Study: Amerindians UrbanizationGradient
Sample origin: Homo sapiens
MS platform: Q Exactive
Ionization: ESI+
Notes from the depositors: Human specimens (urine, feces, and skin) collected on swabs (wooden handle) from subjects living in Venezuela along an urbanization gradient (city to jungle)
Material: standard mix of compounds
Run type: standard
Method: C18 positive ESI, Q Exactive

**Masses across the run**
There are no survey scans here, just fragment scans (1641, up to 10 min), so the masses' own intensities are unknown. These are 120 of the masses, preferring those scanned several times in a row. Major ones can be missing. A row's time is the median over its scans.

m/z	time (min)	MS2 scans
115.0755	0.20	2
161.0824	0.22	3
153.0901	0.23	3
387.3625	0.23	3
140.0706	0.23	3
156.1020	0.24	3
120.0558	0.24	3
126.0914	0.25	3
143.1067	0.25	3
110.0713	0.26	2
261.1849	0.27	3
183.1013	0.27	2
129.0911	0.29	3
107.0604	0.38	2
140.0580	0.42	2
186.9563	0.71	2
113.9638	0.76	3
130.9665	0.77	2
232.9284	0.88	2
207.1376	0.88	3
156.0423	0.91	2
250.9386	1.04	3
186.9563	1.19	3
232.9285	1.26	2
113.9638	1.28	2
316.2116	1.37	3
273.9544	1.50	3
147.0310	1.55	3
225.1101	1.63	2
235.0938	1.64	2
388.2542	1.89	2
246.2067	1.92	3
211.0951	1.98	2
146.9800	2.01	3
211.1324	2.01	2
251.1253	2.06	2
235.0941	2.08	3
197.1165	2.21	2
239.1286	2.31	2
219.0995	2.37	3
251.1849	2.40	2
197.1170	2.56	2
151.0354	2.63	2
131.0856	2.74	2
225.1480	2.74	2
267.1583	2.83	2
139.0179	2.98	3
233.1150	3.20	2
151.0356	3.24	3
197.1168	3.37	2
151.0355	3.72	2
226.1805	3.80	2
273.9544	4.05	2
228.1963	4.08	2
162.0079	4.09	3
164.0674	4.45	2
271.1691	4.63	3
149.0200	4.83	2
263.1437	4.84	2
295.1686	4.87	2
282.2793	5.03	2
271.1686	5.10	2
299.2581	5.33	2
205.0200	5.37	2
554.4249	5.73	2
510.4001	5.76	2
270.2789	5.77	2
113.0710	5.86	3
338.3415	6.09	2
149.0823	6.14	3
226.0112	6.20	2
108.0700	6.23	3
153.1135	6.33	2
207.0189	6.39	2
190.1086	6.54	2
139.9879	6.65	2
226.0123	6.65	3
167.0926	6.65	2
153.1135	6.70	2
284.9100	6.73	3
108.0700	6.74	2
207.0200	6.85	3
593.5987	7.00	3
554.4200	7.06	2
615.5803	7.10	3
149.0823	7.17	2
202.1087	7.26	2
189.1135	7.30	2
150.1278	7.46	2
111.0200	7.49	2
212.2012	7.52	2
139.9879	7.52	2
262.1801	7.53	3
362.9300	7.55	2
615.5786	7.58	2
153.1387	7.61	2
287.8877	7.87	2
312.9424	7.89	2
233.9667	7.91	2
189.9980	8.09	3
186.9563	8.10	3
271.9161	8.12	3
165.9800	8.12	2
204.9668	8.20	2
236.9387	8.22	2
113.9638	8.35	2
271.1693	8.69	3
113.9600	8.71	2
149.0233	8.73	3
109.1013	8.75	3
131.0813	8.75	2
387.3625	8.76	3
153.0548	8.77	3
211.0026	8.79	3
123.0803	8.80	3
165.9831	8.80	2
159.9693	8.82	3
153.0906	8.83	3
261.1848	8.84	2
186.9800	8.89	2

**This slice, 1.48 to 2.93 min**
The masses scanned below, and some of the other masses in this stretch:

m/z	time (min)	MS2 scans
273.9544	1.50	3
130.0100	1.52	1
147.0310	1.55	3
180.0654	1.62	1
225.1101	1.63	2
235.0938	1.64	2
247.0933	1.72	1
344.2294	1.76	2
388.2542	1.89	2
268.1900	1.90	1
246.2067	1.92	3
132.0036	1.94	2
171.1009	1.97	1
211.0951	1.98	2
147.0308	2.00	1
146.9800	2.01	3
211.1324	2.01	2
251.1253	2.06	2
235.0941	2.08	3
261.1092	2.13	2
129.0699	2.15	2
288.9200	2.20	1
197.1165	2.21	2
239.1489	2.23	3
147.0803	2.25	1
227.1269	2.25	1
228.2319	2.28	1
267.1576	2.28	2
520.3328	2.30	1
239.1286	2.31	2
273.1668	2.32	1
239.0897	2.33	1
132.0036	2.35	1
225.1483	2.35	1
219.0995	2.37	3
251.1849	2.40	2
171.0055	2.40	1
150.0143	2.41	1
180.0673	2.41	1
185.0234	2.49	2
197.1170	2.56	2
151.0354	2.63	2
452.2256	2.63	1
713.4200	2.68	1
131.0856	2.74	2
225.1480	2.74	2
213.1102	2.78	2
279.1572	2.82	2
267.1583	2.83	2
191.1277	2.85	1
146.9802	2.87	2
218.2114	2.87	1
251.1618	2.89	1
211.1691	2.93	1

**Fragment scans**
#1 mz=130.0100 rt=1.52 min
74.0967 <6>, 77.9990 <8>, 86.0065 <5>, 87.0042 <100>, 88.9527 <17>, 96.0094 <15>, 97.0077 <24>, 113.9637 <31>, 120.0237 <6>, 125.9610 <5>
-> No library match. No formula scored well. Neutral losses: HNCO to 87.0042.

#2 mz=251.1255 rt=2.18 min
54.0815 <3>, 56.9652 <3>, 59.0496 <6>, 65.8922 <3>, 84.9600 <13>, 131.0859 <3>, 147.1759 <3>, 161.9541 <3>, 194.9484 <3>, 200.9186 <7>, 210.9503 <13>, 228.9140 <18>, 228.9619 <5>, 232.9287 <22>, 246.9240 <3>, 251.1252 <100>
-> Ion formula probably C12H20NaO4+. This scan alone may not settle the call.

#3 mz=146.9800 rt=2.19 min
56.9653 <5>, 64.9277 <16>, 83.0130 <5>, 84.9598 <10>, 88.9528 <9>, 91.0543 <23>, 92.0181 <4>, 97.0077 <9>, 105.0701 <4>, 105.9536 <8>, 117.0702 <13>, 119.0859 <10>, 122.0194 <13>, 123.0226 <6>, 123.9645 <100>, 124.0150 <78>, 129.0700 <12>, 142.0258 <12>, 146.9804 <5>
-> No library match. No formula scored well.

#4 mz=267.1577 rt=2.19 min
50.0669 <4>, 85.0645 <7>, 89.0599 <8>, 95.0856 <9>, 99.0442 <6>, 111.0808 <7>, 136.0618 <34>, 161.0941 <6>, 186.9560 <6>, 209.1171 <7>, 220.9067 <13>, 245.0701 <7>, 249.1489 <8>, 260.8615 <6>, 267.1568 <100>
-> Ion formula probably C13H24NaO4+. This scan alone may not settle the call.

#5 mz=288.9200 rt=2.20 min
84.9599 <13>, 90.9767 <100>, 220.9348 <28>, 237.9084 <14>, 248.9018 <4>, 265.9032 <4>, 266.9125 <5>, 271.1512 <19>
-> Reads as inorganic or metal-containing ion.

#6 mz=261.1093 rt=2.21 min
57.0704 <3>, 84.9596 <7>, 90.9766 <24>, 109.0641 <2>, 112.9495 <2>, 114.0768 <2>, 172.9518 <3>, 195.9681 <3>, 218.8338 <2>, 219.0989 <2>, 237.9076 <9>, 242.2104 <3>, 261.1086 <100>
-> Ion formula probably C13H18NaO4+. This spectrum alone may not be enough to confirm it.

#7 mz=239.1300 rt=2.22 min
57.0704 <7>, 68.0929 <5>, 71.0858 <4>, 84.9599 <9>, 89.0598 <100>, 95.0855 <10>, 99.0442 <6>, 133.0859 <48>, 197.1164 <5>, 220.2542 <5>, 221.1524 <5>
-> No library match. No formula scored well. Low-mass fragments fit 133.0859 C6H13O3+, 95.0855 C7H11+, 89.0598 C4H9O2+, 57.0704 C4H9+. Possible markers: 133.0859 (polyethylene glycol unit), 89.0598 (polyethylene glycol unit).

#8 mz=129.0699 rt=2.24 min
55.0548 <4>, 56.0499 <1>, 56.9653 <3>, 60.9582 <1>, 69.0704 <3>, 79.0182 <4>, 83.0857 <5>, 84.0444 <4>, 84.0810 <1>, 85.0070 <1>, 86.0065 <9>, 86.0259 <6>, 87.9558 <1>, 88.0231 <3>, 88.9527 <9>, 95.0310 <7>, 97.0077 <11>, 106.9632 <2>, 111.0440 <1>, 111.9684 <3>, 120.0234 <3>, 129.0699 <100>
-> Ion formula probably C10H9+.

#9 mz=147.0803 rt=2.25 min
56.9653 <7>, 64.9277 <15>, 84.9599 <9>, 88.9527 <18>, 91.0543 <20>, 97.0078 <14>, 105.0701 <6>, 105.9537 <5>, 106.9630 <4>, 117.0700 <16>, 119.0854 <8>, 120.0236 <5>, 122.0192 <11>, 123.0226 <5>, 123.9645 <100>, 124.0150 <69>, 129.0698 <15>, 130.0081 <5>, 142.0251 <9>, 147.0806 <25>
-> The ion is C10H11O+. Some main peaks are unassigned, so the spectrum may be mixed.

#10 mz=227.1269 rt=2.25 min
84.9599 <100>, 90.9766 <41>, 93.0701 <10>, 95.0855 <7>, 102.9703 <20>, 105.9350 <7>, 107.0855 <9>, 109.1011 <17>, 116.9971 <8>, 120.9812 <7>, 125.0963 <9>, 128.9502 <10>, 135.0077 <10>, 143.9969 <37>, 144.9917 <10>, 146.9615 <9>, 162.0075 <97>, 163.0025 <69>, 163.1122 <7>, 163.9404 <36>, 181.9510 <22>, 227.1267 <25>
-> The ion is C12H19O4+. This scan alone may not settle the call. Some main peaks are unassigned, so the spectrum may be mixed.

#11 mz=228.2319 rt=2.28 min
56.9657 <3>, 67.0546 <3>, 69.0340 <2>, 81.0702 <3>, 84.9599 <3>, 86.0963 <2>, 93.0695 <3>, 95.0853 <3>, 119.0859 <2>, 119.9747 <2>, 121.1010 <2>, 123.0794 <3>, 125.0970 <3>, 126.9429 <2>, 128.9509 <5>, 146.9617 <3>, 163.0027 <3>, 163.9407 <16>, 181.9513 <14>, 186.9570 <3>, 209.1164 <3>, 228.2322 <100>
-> Reads as inorganic or metal-containing ion. This scan alone may not settle the call.

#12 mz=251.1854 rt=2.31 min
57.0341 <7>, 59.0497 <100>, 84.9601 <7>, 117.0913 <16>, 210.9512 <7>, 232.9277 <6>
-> [M+H]+ of C12H26O5; best candidate, uncertain: Tetrapropylene glycol, CC(O)COC(C)COC(C)COC(C)CO. Likely class: Organooxygen compounds.
Annotated peaks: 57.0341 C3H5O+; 59.0497 C3H7O+; 117.0913 C6H13O2+
Ranked candidates for C12H26O5 [M+H]+: Tetrapropylene glycol, CC(O)COC(C)COC(C)COC(C)CO 0.63; CC(O)COC(C)COCC(C)OCC(C)O 0.05; something else 0.32

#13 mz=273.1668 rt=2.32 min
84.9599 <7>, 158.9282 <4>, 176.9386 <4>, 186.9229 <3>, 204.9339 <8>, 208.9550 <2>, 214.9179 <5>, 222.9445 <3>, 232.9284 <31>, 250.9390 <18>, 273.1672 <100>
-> Comes out with scan 12, and the two masses fit one molecule, C12H26O5, as [M+H]+ there and [M+Na]+ here. The ion is then C12H26NaO5+.

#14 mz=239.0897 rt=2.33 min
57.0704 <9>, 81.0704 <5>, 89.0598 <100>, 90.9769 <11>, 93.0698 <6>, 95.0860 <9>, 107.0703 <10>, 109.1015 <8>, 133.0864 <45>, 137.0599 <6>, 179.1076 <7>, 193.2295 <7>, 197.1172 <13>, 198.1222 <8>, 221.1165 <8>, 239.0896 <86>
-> Ion formula probably C10H16NaO5+. Another ion of the same compound would help confirm this.
Annotated peaks: 57.0704 C4H9+; 81.0704 C6H9+; 89.0598 C4H9O2+; 93.0698 C7H9+; 95.0860 C7H11+; 107.0703 C4H11O3+; 109.1015 C8H13+; 133.0864 C6H13O3+; 137.0599 C8H9O2+; 239.0896 C10H16NaO5+ (precursor)

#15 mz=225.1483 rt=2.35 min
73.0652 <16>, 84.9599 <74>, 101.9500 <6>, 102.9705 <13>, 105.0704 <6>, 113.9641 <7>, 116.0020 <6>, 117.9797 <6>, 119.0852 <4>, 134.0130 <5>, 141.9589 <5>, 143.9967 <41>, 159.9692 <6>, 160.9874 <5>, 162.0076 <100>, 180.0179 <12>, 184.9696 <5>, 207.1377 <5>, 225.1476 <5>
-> Ion formula probably C13H21O3+. This scan alone may not settle the call. Some main peaks are unassigned, so the spectrum may be mixed.

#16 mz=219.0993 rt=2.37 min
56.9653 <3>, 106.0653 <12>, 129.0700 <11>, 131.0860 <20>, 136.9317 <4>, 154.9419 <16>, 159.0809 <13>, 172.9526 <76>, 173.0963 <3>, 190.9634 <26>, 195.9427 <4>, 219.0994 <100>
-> Reads as inorganic or metal-containing ion. This scan alone may not settle the call.

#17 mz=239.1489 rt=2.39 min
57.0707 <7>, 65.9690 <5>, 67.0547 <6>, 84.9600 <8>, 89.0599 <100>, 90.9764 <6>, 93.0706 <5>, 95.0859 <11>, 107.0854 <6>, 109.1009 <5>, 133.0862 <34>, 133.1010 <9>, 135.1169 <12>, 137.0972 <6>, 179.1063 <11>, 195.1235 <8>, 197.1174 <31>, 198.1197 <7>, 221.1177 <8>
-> [M+H]+ of C10H22O6; best candidate, uncertain: pentaethylene glycol, OCCOCCOCCOCCOCCO.
Annotated peaks: 57.0707 C4H9+; 67.0547 C5H7+; 89.0599 C4H9O2+; 93.0706 C7H9+; 95.0859 C7H11+; 107.0854 C8H11+; 109.1009 C8H13+; 133.0862 C6H13O3+; 137.0972 C9H13O+; 195.1235 C8H19O5+ loss of C2H4O
Ranked candidates for C10H22O6 [M+H]+: pentaethylene glycol, OCCOCCOCCOCCOCCO 0.60; something else 0.40

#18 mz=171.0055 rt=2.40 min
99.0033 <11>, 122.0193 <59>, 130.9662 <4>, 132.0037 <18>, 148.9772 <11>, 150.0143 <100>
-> Ion formula probably C8H4NaO3+. Another ion of the same compound would help confirm this. Some main peaks are unassigned, so the spectrum may be mixed.

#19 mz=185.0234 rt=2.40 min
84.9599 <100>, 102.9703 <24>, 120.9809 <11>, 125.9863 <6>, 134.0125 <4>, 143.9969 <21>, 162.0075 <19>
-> Likely calcium adduct ion: CaC5H9N2O3+.

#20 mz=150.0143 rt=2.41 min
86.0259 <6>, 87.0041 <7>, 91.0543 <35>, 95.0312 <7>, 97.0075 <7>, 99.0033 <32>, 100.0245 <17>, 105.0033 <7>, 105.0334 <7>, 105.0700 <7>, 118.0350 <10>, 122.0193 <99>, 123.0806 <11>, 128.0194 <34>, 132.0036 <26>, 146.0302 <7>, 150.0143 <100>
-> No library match. No formula scored well. Neutral losses: H2O to 132.0036, CO to 122.0193.

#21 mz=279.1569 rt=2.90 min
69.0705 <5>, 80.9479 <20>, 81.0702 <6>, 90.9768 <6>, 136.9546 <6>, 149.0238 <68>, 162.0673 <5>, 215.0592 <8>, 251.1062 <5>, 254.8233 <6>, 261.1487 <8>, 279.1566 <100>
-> Ion formula probably C14H24NaO4+. Another ion of the same compound would help confirm this.

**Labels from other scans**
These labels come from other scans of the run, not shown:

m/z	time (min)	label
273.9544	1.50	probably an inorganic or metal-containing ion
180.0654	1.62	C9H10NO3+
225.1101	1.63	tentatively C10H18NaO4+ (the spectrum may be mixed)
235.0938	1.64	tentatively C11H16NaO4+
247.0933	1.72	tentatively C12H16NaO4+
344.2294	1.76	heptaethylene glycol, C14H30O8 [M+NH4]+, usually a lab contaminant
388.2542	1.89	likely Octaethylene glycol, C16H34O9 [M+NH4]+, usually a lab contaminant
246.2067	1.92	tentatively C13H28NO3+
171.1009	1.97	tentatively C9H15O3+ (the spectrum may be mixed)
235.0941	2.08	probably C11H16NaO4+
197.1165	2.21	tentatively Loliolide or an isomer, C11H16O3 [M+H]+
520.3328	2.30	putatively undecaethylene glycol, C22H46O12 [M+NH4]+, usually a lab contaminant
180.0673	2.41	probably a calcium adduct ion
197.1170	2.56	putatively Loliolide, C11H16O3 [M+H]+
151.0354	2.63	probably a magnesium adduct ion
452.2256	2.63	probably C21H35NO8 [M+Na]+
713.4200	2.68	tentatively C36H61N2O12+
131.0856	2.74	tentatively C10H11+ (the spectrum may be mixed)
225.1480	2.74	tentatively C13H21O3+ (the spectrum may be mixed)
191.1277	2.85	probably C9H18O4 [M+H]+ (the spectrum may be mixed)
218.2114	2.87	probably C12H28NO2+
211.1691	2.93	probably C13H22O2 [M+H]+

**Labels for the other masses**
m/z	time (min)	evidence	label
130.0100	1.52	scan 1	unknown
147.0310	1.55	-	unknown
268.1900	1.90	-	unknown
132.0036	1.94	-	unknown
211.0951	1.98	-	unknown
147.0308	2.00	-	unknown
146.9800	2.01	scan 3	unknown
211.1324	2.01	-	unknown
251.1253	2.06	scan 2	tentatively C12H20NaO4+
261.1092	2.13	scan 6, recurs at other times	tentatively C13H18NaO4+ (perhaps background, or a peak's tail)
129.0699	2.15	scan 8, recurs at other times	tentatively C10H9+ (perhaps background, or a peak's tail)
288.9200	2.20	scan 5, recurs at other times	probably an inorganic or metal-containing ion (perhaps background, or a peak's tail)
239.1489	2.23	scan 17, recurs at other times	tentatively pentaethylene glycol, C10H22O6 [M+H]+, usually a lab contaminant (perhaps background, or a peak's tail)
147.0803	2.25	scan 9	probably C10H11O+ (the spectrum may be mixed)
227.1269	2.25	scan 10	probably C12H19O4+ (the spectrum may be mixed)
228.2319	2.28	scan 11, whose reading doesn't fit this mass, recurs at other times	unknown (perhaps background, or a peak's tail)
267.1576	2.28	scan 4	tentatively C13H24NaO4+
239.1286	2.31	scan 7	unknown
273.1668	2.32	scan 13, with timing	probably [M+Na]+ of the molecule that gives 251.1849 (tentatively Tetrapropylene glycol), usually a lab contaminant
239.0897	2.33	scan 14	tentatively C10H16NaO5+
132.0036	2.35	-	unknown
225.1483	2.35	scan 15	tentatively C13H21O3+ (the spectrum may be mixed)
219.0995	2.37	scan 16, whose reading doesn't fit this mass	unknown
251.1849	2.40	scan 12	tentatively Tetrapropylene glycol, C12H26O5 [M+H]+, usually a lab contaminant
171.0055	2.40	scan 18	tentatively C8H4NaO3+ (the spectrum may be mixed)
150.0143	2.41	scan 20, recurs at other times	unknown (perhaps background, or a peak's tail)
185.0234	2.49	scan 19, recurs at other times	probably a calcium adduct ion (perhaps background, or a peak's tail)
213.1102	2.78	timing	probably [M+Na]+ of the molecule that gives 191.1277 (C9H18O4)
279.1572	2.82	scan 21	tentatively C14H24NaO4+
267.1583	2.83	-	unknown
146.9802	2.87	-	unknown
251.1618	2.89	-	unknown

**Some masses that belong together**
- At 2.40 min, 2 masses probably come from one molecule, tentatively Tetrapropylene glycol (C12H26O5), usually a lab contaminant: 251.1849 [M+H]+ and 273.1668 [M+Na]+.
- At 2.85 min, 2 masses probably come from one molecule, C9H18O4: 191.1277 [M+H]+ and 213.1102 [M+Na]+.